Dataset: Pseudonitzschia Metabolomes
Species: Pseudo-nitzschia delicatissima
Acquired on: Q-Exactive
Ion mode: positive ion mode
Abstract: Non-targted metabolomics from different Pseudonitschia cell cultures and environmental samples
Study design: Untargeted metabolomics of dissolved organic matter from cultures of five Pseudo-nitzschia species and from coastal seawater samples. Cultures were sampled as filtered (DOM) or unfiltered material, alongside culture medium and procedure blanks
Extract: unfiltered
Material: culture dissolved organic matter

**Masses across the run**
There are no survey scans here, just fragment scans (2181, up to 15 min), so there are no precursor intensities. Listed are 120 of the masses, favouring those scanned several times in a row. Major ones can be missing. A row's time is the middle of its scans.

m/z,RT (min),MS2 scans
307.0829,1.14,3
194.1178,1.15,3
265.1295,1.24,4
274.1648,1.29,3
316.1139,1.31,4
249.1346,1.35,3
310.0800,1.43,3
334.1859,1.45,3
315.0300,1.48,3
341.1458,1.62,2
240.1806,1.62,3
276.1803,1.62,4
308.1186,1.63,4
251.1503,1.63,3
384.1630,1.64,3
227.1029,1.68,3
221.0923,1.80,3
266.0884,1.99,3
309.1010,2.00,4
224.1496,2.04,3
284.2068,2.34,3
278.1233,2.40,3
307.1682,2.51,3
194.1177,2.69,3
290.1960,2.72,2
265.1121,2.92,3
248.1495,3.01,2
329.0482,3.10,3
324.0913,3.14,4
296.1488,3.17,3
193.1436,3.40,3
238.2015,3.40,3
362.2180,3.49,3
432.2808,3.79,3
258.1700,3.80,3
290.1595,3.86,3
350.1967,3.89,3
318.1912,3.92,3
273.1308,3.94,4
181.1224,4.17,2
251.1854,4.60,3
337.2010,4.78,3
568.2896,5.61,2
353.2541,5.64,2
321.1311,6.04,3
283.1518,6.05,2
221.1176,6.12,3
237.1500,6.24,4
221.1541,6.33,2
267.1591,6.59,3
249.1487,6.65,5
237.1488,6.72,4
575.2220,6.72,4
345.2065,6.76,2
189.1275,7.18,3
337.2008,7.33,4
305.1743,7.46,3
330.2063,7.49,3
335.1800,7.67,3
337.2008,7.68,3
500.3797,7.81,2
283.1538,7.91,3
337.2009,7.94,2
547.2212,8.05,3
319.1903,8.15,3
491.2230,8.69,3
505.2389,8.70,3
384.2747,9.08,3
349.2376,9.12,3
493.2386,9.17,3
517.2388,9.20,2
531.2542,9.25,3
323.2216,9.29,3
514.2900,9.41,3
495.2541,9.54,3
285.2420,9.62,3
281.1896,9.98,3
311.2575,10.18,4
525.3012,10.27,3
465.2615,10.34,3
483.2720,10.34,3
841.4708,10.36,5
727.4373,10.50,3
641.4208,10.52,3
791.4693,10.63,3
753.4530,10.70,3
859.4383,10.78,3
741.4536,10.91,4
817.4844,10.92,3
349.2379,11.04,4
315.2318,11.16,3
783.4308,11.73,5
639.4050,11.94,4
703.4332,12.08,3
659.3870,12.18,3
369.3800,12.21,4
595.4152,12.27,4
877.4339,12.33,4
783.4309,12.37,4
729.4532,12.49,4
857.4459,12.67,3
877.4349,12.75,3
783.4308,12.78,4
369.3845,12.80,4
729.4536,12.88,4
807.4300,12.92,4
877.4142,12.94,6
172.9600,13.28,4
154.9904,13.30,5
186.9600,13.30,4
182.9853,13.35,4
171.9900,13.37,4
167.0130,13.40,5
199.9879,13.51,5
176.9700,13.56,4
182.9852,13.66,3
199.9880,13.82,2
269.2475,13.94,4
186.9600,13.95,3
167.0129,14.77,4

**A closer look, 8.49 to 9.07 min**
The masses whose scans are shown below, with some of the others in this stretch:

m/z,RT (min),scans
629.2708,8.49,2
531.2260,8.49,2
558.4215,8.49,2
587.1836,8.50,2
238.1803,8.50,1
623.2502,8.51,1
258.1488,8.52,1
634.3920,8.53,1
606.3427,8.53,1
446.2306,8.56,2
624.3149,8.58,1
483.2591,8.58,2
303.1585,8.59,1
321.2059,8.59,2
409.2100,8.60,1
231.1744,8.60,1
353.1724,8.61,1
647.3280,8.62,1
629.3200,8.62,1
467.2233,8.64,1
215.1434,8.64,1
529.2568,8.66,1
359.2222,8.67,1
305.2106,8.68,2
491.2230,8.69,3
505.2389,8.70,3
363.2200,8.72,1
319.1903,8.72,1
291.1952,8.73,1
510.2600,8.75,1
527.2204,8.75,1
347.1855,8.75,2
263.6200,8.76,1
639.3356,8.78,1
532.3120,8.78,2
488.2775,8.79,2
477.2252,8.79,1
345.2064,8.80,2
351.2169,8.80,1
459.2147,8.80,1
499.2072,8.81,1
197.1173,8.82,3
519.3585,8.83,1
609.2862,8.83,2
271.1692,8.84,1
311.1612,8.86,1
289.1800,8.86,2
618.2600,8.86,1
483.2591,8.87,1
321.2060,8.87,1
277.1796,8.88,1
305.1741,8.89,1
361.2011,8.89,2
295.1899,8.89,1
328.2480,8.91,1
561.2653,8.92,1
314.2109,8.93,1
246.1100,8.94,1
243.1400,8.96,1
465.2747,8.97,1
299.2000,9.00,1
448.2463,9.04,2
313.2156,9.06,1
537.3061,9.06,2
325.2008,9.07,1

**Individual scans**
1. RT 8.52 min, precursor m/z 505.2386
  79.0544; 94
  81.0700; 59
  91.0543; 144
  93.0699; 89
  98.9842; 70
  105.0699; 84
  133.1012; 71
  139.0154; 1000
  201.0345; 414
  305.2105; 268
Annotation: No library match. No formula scored well. Low-mass fragments fit 133.1012 C10H13+, 105.0699 C8H9+, 93.0699 C7H9+, 91.0543 C7H7+, 81.0700 C6H9+, 79.0544 C6H7+.

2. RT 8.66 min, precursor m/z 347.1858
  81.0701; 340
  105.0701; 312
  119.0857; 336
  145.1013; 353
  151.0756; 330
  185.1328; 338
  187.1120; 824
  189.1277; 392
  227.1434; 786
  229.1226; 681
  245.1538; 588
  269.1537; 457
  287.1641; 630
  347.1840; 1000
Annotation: Composition C20H27O5+; not identified further.
Annotated peaks: 347.1840 = C20H27O5+ precursor; 287.1641 = C18H23O3+ loss of C2H4O2; 269.1537 = C18H21O2+ loss of C2H6O3; 245.1538 = C16H21O2+; 229.1226 = C15H17O2+; 227.1434 = C16H19O+; 189.1277 = C13H17O+; 187.1120 = C13H15O+; 185.1328 = C14H17+; 151.0756 = C9H11O2+; 145.1013 = C11H13+; 119.0857 = C9H11+; 105.0701 = C8H9+; 81.0701 = C6H9+

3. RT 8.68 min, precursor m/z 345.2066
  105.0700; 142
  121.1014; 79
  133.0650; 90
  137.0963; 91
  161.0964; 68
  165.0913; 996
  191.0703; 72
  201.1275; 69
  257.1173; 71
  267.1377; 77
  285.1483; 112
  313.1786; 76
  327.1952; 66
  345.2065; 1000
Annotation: Composition C21H29O4+; not identified further.
Annotated peaks: 345.2065 = C21H29O4+ precursor; 327.1952 = C21H27O3+ loss of H2O; 285.1483 = C18H21O3+ loss of C3H8O; 267.1377 = C18H19O2+; 257.1173 = C16H17O3+ loss of C5H12O; 201.1275 = C14H17O+; 191.0703 = C11H11O3+; 165.0913 = C10H13O2+; 161.0964 = C11H13O+; 137.0963 = C9H13O+; 133.0650 = C9H9O+; 121.1014 = C9H13+; 105.0700 = C8H9+

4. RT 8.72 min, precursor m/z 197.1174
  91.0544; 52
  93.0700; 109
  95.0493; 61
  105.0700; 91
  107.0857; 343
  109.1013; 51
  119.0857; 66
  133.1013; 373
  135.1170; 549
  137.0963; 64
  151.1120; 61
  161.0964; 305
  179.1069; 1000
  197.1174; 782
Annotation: [M+H]+, C11H16O3, C1(=O)C=C2C(C)(C)CC(O)CC2(C)O1, Loliolide [level 2].
Annotated peaks: 197.1174 = C11H17O3+ precursor; 179.1069 = C11H15O2+ loss of H2O; 161.0964 = C11H13O+ loss of 2 H2O; 151.1120 = C10H15O+ loss of CH2O2; 137.0963 = C9H13O+ loss of C2H4O2; 135.1170 = C10H15+ loss of CH2O3; 133.1013 = C10H13+ loss of CH2O2 + H2O; 119.0857 = C9H11+ loss of C2H6O3; 109.1013 = C8H13+ loss of C3H4O3; 107.0857 = C8H11+ loss of C3H6O3; 105.0700 = C8H9+ loss of C3H8O3; 95.0493 = C6H7O+; 93.0700 = C7H9+; 91.0544 = C7H7+

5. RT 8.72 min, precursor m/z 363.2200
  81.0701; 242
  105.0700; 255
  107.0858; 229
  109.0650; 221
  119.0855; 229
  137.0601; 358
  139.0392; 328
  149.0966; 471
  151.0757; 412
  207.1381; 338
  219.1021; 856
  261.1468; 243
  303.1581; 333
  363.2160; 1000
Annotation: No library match. No formula scored well. Low-mass fragments fit 151.0757 C9H11O2+, 149.0966 C10H13O+, 139.0392 C7H7O3+, 137.0601 C8H9O2+, 119.0855 C9H11+, 109.0650 C7H9O+, 107.0858 C8H11+, 105.0700 C8H9+, 81.0701 C6H9+.

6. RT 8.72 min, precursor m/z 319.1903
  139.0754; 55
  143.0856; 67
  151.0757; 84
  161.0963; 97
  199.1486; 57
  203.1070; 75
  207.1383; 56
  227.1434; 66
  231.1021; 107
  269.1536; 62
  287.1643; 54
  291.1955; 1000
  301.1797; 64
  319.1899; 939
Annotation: Composition C19H27O4+; not identified further.
Annotated peaks: 319.1899 = C19H27O4+ precursor; 301.1797 = C19H25O3+ loss of H2O; 291.1955 = C18H27O3+ loss of CO; 287.1643 = C18H23O3+ loss of CH4O; 269.1536 = C18H21O2+; 231.1021 = C14H15O3+ loss of C5H12O; 227.1434 = C16H19O+ loss of C3H8O3; 207.1383 = C13H19O2+; 203.1070 = C13H15O2+; 199.1486 = C15H19+; 161.0963 = C11H13O+; 151.0757 = C9H11O2+; 143.0856 = C11H11+; 139.0754 = C8H11O2+

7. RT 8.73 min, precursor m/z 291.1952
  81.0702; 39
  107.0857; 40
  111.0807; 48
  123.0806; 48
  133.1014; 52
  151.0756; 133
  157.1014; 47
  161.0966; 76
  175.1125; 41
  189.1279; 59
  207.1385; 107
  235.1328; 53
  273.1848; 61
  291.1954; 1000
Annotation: Composition C18H27O3+; not identified further.
Annotated peaks: 291.1954 = C18H27O3+ precursor; 273.1848 = C18H25O2+ loss of H2O; 235.1328 = C14H19O3+ loss of C4H8; 207.1385 = C13H19O2+ loss of C5H8O; 189.1279 = C13H17O+; 175.1125 = C12H15O+; 161.0966 = C11H13O+; 157.1014 = C12H13+; 151.0756 = C9H11O2+; 133.1014 = C10H13+; 123.0806 = C8H11O+; 111.0807 = C7H11O+; 107.0857 = C8H11+; 81.0702 = C6H9+

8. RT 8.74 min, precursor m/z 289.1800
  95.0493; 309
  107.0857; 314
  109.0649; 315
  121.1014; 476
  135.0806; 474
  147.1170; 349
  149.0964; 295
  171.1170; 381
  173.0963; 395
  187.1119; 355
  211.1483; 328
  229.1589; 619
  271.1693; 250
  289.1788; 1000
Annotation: Composition C18H25O3+; not identified further.
Annotated peaks: 289.1788 = C18H25O3+ precursor; 271.1693 = C18H23O2+ loss of H2O; 229.1589 = C16H21O+ loss of C2H4O2; 211.1483 = C16H19+ loss of C2H6O3; 187.1119 = C13H15O+; 173.0963 = C12H13O+; 171.1170 = C13H15+; 149.0964 = C10H13O+; 147.1170 = C11H15+; 135.0806 = C9H11O+; 121.1014 = C9H13+; 109.0649 = C7H9O+; 107.0857 = C8H11+; 95.0493 = C6H7O+

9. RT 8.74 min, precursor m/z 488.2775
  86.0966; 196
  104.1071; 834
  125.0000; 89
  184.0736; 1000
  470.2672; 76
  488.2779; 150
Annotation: Fragments are those of a lysophosphatidylcholine. Mass fits LPC 16:4, C24H42NO7P, as [M+H]+.
Annotated peaks: 488.2779 = C24H43NO7P+ precursor; 470.2672 = C24H41NO6P+ loss of H2O; 184.0736 = C5H15NO4P+; 125.0000 = C2H6O4P+; 104.1071 = C5H14NO+; 86.0966 = C5H12N+

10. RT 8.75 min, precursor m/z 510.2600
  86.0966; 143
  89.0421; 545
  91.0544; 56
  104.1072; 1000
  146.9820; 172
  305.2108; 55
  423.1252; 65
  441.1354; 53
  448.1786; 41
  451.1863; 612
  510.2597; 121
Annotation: Comes out with scan 9, and together they fit one molecule, C24H42NO7P, as [M+H]+ there and [M+Na]+ here. Likely the lipid LPC 16:4 (C24H42NO7P, [M+Na]+).
Annotated peaks: 510.2597 = C24H42NNaO7P+ precursor; 451.1863 = C21H33NaO7P+ loss of C3H9N; 305.2108 = C19H29O3+; 146.9820 = C2H5NaO4P+; 104.1072 = C5H14NO+; 91.0544 = C7H7+; 86.0966 = C5H12N+

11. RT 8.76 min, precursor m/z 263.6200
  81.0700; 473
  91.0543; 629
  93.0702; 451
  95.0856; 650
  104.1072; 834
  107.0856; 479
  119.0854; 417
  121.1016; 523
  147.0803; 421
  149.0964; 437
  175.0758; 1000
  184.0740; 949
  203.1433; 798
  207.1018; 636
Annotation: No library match. No formula scored well.

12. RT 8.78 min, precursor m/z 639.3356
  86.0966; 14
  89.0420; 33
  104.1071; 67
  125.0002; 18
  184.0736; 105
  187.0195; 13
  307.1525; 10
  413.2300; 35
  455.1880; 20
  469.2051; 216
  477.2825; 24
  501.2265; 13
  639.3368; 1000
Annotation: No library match. No formula scored well. Neutral losses: C6H10O5 to 477.2825. Low-mass fragments fit 104.1071 C5H14NO+, 86.0966 C5H12N+. Commonly read as 104.1071 (choline), though other structures fit.

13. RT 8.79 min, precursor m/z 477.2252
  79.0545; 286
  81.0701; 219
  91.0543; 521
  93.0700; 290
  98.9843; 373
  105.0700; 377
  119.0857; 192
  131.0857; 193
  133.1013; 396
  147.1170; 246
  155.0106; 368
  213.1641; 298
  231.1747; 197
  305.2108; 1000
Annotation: Likely the lipid LPG 16:4 (C22H37O9P, [M+H]+).
Annotated peaks: 305.2108 = C19H29O3+; 231.1747 = C16H23O+; 213.1641 = C16H21+; 155.0106 = C3H8O5P+; 147.1170 = C11H15+; 133.1013 = C10H13+; 131.0857 = C10H11+; 119.0857 = C9H11+; 105.0700 = C8H9+; 98.9843 = H4O4P+; 93.0700 = C7H9+; 91.0543 = C7H7+; 81.0701 = C6H9+; 79.0545 = C6H7+

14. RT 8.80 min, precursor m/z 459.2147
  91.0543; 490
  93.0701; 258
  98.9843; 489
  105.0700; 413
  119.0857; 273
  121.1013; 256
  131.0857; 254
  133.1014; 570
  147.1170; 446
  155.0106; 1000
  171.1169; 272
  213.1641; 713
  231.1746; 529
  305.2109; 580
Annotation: Elutes with scan 13, and together they fit one molecule, C22H37O9P, as [M+H]+ there and [M+H-H2O]+ here. A weak lead: LPG 16:4, C22H37O9P, [M+H-H2O]+.
Annotated peaks: 305.2109 = C19H29O3+; 231.1746 = C16H23O+; 213.1641 = C16H21+; 171.1169 = C13H15+; 155.0106 = C3H8O5P+; 147.1170 = C11H15+; 133.1014 = C10H13+; 131.0857 = C10H11+; 121.1013 = C9H13+; 119.0857 = C9H11+; 105.0700 = C8H9+; 98.9843 = H4O4P+; 93.0701 = C7H9+; 91.0543 = C7H7+

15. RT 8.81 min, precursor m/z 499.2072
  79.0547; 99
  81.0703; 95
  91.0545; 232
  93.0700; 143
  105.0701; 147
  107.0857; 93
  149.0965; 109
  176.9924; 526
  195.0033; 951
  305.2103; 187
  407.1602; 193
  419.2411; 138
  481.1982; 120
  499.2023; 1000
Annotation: Elutes with scan 13, and the two masses fit one molecule, C22H37O9P, as [M+H]+ there and [M+Na]+ here. Without that clue: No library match. Candidate ion formulas, none certain: C22H37NaO9P+ 0.28. Neutral losses: HPO3 to 419.2411. Low-mass fragments fit 149.0965 C10H13O+, 107.0857 C8H11+, 105.0701 C8H9+, 93.0700 C7H9+, 91.0545 C7H7+, 81.0703 C6H9+, 79.0547 C6H7+. Commonly read as 91.0545 (benzyl or tropylium), though other structures fit.

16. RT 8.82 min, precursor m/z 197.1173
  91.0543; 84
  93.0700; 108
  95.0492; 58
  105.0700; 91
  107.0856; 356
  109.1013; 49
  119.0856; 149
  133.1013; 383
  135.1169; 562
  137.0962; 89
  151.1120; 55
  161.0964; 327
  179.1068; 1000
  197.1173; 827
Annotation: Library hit: Loliolide; C11H16O3; [M+H]+; C12=CC(=O)OC1(C)CC(O)CC2(C)C.
Annotated peaks: 197.1173 = C11H17O3+ precursor; 179.1068 = C11H15O2+ loss of H2O; 161.0964 = C11H13O+ loss of 2 H2O; 151.1120 = C10H15O+ loss of CH2O2; 137.0962 = C9H13O+ loss of C2H4O2; 135.1169 = C10H15+ loss of CH2O3; 133.1013 = C10H13+ loss of CH2O2 + H2O; 119.0856 = C9H11+ loss of C2H6O3; 109.1013 = C8H13+ loss of C3H4O3; 107.0856 = C8H11+ loss of C3H6O3; 105.0700 = C8H9+ loss of C3H8O3; 95.0492 = C6H7O+; 93.0700 = C7H9+; 91.0543 = C7H7+

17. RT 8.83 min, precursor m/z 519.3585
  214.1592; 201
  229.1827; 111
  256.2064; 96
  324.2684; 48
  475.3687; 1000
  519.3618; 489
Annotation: Ion C33H47N2O3+, likely [M+H]+ of C33H46N2O3; structure open.
Annotated peaks: 519.3618 = C33H47N2O3+ precursor; 475.3687 = C32H47N2O+ loss of CO2; 324.2684 = C23H34N+; 256.2064 = C18H26N+; 229.1827 = C16H23N+•; 214.1592 = C15H20N+

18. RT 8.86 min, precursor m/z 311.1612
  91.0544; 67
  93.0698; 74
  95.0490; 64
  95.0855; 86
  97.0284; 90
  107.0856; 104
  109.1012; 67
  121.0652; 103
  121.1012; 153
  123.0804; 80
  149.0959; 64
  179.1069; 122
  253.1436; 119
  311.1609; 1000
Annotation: Ion formula probably C18H24NaO3+. This ion alone may not settle the call.
Annotated peaks: 311.1609 = C18H24NaO3+ precursor; 179.1069 = C11H15O2+; 149.0959 = C10H13O+; 123.0804 = C8H11O+; 121.1012 = C9H13+; 121.0652 = C8H9O+; 109.1012 = C8H13+; 107.0856 = C8H11+; 97.0284 = C5H5O2+; 95.0855 = C7H11+; 95.0490 = C6H7O+; 93.0698 = C7H9+; 91.0544 = C7H7+

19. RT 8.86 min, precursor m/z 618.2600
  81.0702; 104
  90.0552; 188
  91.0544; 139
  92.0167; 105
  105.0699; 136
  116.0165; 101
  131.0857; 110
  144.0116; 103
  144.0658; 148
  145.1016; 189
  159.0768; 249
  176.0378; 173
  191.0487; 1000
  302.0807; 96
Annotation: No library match. No formula scored well. Low-mass fragments fit 159.0768 C6H11N2O3+, 145.1016 C11H13+, 144.0658 C6H10NO3+, 131.0857 C10H11+, 105.0699 C8H9+, 91.0544 C7H7+, 90.0552 C3H8NO2+, 81.0702 C6H9+.

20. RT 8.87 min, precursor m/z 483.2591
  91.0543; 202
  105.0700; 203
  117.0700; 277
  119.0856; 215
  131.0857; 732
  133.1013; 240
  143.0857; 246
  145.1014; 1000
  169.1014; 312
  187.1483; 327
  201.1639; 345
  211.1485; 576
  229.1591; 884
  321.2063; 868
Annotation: Composition C25H39O9+; not identified further.
Annotated peaks: 321.2063 = C19H29O4+; 229.1591 = C16H21O+; 211.1485 = C16H19+; 201.1639 = C15H21+; 187.1483 = C14H19+; 169.1014 = C13H13+; 145.1014 = C11H13+; 143.0857 = C11H11+; 133.1013 = C10H13+; 131.0857 = C10H11+; 119.0856 = C9H11+; 117.0700 = C9H9+; 105.0700 = C8H9+; 91.0543 = C7H7+

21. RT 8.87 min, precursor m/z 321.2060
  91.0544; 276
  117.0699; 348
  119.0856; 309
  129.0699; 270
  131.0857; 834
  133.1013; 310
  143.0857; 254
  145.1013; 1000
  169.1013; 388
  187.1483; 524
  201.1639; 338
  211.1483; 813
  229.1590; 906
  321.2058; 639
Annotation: Composition C19H29O4+; not identified further.
Annotated peaks: 321.2058 = C19H29O4+ precursor; 229.1590 = C16H21O+ loss of C3H8O3; 211.1483 = C16H19+; 201.1639 = C15H21+; 187.1483 = C14H19+; 169.1013 = C13H13+; 145.1013 = C11H13+; 143.0857 = C11H11+; 133.1013 = C10H13+; 131.0857 = C10H11+; 129.0699 = C10H9+; 119.0856 = C9H11+; 117.0699 = C9H9+; 91.0544 = C7H7+

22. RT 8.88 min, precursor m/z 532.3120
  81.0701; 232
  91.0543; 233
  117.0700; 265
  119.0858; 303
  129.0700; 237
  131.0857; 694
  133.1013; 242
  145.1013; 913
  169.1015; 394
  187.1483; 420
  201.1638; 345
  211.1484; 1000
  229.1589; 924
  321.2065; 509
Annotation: Ion C26H46NO10+, likely [M+NH4]+ of C26H42O10; structure open.
Annotated peaks: 321.2065 = C19H29O4+; 229.1589 = C16H21O+; 211.1484 = C16H19+; 201.1638 = C15H21+; 187.1483 = C14H19+; 169.1015 = C13H13+; 145.1013 = C11H13+; 133.1013 = C10H13+; 131.0857 = C10H11+; 129.0700 = C10H9+; 119.0858 = C9H11+; 117.0700 = C9H9+; 91.0543 = C7H7+; 81.0701 = C6H9+

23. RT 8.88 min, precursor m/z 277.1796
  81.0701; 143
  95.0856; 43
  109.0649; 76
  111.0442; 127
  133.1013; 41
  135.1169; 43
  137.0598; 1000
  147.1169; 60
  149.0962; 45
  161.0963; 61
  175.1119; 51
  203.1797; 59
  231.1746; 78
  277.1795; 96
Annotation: Composition C17H25O3+; not identified further.
Annotated peaks: 277.1795 = C17H25O3+ precursor; 231.1746 = C16H23O+ loss of CH2O2; 203.1797 = C15H23+ loss of C2H2O3; 175.1119 = C12H15O+; 161.0963 = C11H13O+; 149.0962 = C10H13O+; 147.1169 = C11H15+; 137.0598 = C8H9O2+; 135.1169 = C10H15+; 133.1013 = C10H13+; 111.0442 = C6H7O2+; 109.0649 = C7H9O+; 95.0856 = C7H11+; 81.0701 = C6H9+

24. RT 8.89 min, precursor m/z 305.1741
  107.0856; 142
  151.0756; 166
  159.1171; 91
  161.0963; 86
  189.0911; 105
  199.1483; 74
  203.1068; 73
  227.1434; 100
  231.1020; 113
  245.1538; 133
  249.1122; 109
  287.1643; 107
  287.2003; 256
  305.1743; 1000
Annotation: Composition C18H25O4+; not identified further.
Annotated peaks: 305.1743 = C18H25O4+ precursor; 287.1643 = C18H23O3+ loss of H2O; 249.1122 = C14H17O4+ loss of C4H8; 245.1538 = C16H21O2+ loss of C2H4O2; 231.1020 = C14H15O3+ loss of C4H10O; 227.1434 = C16H19O+ loss of C2H6O3; 203.1068 = C13H15O2+; 199.1483 = C15H19+; 189.0911 = C12H13O2+; 161.0963 = C11H13O+; 159.1171 = C12H15+; 151.0756 = C9H11O2+; 107.0856 = C8H11+

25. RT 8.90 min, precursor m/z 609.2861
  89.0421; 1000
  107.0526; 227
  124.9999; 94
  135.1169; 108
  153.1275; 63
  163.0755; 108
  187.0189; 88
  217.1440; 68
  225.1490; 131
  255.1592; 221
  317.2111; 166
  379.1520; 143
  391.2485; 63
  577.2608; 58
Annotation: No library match. No formula scored well. Low-mass fragments fit 153.1275 C10H17O+, 135.1169 C10H15+.

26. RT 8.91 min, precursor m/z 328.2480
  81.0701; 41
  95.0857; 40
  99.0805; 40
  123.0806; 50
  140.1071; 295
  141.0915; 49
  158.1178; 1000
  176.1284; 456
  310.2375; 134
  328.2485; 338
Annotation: [M+H]+ of C18H33NO4; probably CC(C)CC1NC(=O)CCCCCCCC(C)OC(=O)CC1O or a near isomer.
Annotated peaks: 328.2485 = C18H34NO4+ precursor; 310.2375 = C18H32NO3+ loss of H2O; 176.1284 = C8H18NO3+; 158.1178 = C8H16NO2+; 141.0915 = C8H13O2+; 140.1071 = C8H14NO+; 123.0806 = C8H11O+; 99.0805 = C6H11O+; 95.0857 = C7H11+; 81.0701 = C6H9+
Chance of each structure for C18H33NO4 [M+H]+: CC(C)CC1NC(=O)CCCCCCCC(C)OC(=O)CC1O, p=0.32; other, p=0.68

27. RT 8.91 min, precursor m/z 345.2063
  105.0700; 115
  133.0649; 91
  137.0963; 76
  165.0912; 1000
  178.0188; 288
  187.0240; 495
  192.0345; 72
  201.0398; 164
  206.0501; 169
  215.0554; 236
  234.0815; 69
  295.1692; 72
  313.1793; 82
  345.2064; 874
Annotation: Composition C21H29O4+; not identified further.

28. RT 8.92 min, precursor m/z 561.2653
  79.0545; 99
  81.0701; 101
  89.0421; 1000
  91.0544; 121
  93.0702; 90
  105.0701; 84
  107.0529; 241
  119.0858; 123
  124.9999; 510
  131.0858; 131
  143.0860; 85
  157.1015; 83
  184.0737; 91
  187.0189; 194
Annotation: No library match. Candidate ion formulas, none certain: C27H46O8PS+ 0.12. Low-mass fragments fit 157.1015 C12H13+, 143.0860 C11H11+, 131.0858 C10H11+, 119.0858 C9H11+, 105.0701 C8H9+, 93.0702 C7H9+, 91.0544 C7H7+, 81.0701 C6H9+, 79.0545 C6H7+.

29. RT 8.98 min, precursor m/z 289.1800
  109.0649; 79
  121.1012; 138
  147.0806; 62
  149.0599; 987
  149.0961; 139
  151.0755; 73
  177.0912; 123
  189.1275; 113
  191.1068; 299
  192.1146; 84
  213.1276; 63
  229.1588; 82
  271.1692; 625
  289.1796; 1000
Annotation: Composition C18H25O3+; not identified further.
Annotated peaks: 289.1796 = C18H25O3+ precursor; 271.1692 = C18H23O2+ loss of H2O; 229.1588 = C16H21O+ loss of C2H4O2; 213.1276 = C15H17O+ loss of C3H8O2; 191.1068 = C12H15O2+ loss of C6H10O; 189.1275 = C13H17O+; 177.0912 = C11H13O2+; 151.0755 = C9H11O2+; 149.0961 = C10H13O+; 149.0599 = C9H9O2+; 147.0806 = C10H11O+; 121.1012 = C9H13+; 109.0649 = C7H9O+

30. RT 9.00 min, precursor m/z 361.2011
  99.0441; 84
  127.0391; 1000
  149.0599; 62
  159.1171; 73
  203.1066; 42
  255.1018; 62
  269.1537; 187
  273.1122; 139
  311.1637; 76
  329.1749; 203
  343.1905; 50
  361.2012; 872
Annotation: Composition C21H29O5+; not identified further.
Annotated peaks: 361.2012 = C21H29O5+ precursor; 343.1905 = C21H27O4+ loss of H2O; 329.1749 = C20H25O4+ loss of CH4O; 311.1637 = C20H23O3+; 273.1122 = C16H17O4+ loss of C5H12O; 269.1537 = C18H21O2+ loss of C3H8O3; 203.1066 = C13H15O2+; 159.1171 = C12H15+; 149.0599 = C9H9O2+; 127.0391 = C6H7O3+; 99.0441 = C5H7O2+

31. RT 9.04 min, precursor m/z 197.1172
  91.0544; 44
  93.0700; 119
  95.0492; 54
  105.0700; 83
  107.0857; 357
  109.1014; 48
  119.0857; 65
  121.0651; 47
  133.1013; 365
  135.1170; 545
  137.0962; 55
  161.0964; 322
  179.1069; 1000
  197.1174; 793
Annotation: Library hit: Loliolide; C11H16O3; [M+H]+; CC1(C)CC(O)CC2(C)OC(=O)C=C12.
Annotated peaks: 197.1174 = C11H17O3+ precursor; 179.1069 = C11H15O2+ loss of H2O; 161.0964 = C11H13O+ loss of 2 H2O; 137.0962 = C9H13O+ loss of C2H4O2; 135.1170 = C10H15+ loss of CH2O3; 133.1013 = C10H13+ loss of CH2O2 + H2O; 121.0651 = C8H9O+ loss of C3H8O2; 119.0857 = C9H11+ loss of C2H6O3; 109.1014 = C8H13+ loss of C3H4O3; 107.0857 = C8H11+ loss of C3H6O3; 105.0700 = C8H9+ loss of C3H8O3; 95.0492 = C6H7O+; 93.0700 = C7H9+; 91.0544 = C7H7+

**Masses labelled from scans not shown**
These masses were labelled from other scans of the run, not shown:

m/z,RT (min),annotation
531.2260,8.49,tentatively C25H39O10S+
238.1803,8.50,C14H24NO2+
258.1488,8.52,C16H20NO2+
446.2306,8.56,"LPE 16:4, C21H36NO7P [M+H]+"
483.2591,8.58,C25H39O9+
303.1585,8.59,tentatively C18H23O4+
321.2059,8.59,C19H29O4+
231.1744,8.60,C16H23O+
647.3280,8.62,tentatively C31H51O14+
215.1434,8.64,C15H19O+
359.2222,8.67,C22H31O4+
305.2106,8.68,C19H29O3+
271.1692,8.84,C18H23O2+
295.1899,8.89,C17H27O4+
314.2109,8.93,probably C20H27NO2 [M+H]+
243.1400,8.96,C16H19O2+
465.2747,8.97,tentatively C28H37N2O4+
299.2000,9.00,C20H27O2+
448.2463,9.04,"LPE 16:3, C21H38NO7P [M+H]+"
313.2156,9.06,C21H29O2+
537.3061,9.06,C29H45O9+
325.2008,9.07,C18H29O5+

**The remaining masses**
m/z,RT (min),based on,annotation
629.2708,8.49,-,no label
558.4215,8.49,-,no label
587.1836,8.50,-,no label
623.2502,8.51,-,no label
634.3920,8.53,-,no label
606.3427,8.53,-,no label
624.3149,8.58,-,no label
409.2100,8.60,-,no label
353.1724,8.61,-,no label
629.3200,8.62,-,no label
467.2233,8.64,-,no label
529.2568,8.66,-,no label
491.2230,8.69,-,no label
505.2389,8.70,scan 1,no label
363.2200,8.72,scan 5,no label
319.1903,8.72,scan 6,C19H27O4+
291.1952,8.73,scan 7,C18H27O3+
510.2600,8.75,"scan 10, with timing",probably [M+Na]+ of the molecule that gives 488.2775 (LPC 16:4)
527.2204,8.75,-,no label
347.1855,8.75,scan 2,C20H27O5+
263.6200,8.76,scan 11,no label
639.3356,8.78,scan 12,no label
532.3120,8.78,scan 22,probably C26H42O10 [M+NH4]+
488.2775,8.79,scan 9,"LPC 16:4, C24H42NO7P [M+H]+"
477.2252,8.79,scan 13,"likely LPG 16:4, C22H37O9P [M+H]+"
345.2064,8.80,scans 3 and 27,C21H29O4+
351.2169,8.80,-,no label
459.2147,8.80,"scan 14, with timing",probably [M+H-H2O]+ of the molecule that gives 477.2252 (likely LPG 16:4)
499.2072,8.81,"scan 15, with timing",probably [M+Na]+ of the molecule that gives 477.2252 (likely LPG 16:4)
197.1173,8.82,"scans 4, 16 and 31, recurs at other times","putatively Loliolide, C11H16O3 [M+H]+ (perhaps background, or a peak's tail)"
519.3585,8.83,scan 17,probably C33H46N2O3 [M+H]+
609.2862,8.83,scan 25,no label
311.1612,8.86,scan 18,tentatively C18H24NaO3+
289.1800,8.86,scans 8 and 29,C18H25O3+
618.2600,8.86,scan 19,no label
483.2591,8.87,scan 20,C25H39O9+
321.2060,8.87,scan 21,C19H29O4+
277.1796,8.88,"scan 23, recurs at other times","C17H25O3+ (perhaps background, or a peak's tail)"
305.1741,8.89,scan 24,C18H25O4+
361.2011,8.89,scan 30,C21H29O5+
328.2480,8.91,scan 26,"likely CC(C)CC1NC(=O)CCCCCCCC(C)OC(=O)CC1O or an isomer, C18H33NO4 [M+H]+"
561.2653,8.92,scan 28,no label
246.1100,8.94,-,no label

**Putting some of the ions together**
- At 8.79 min, 2 masses probably come from one molecule, LPC 16:4 (C24H42NO7P): 488.2775 [M+H]+ and 510.2600 [M+Na]+.
- At 8.79 min, 3 masses probably come from one molecule, likely LPG 16:4 (C22H37O9P): 477.2252 [M+H]+, 499.2072 [M+Na]+ and 459.2147 [M+H-H2O]+.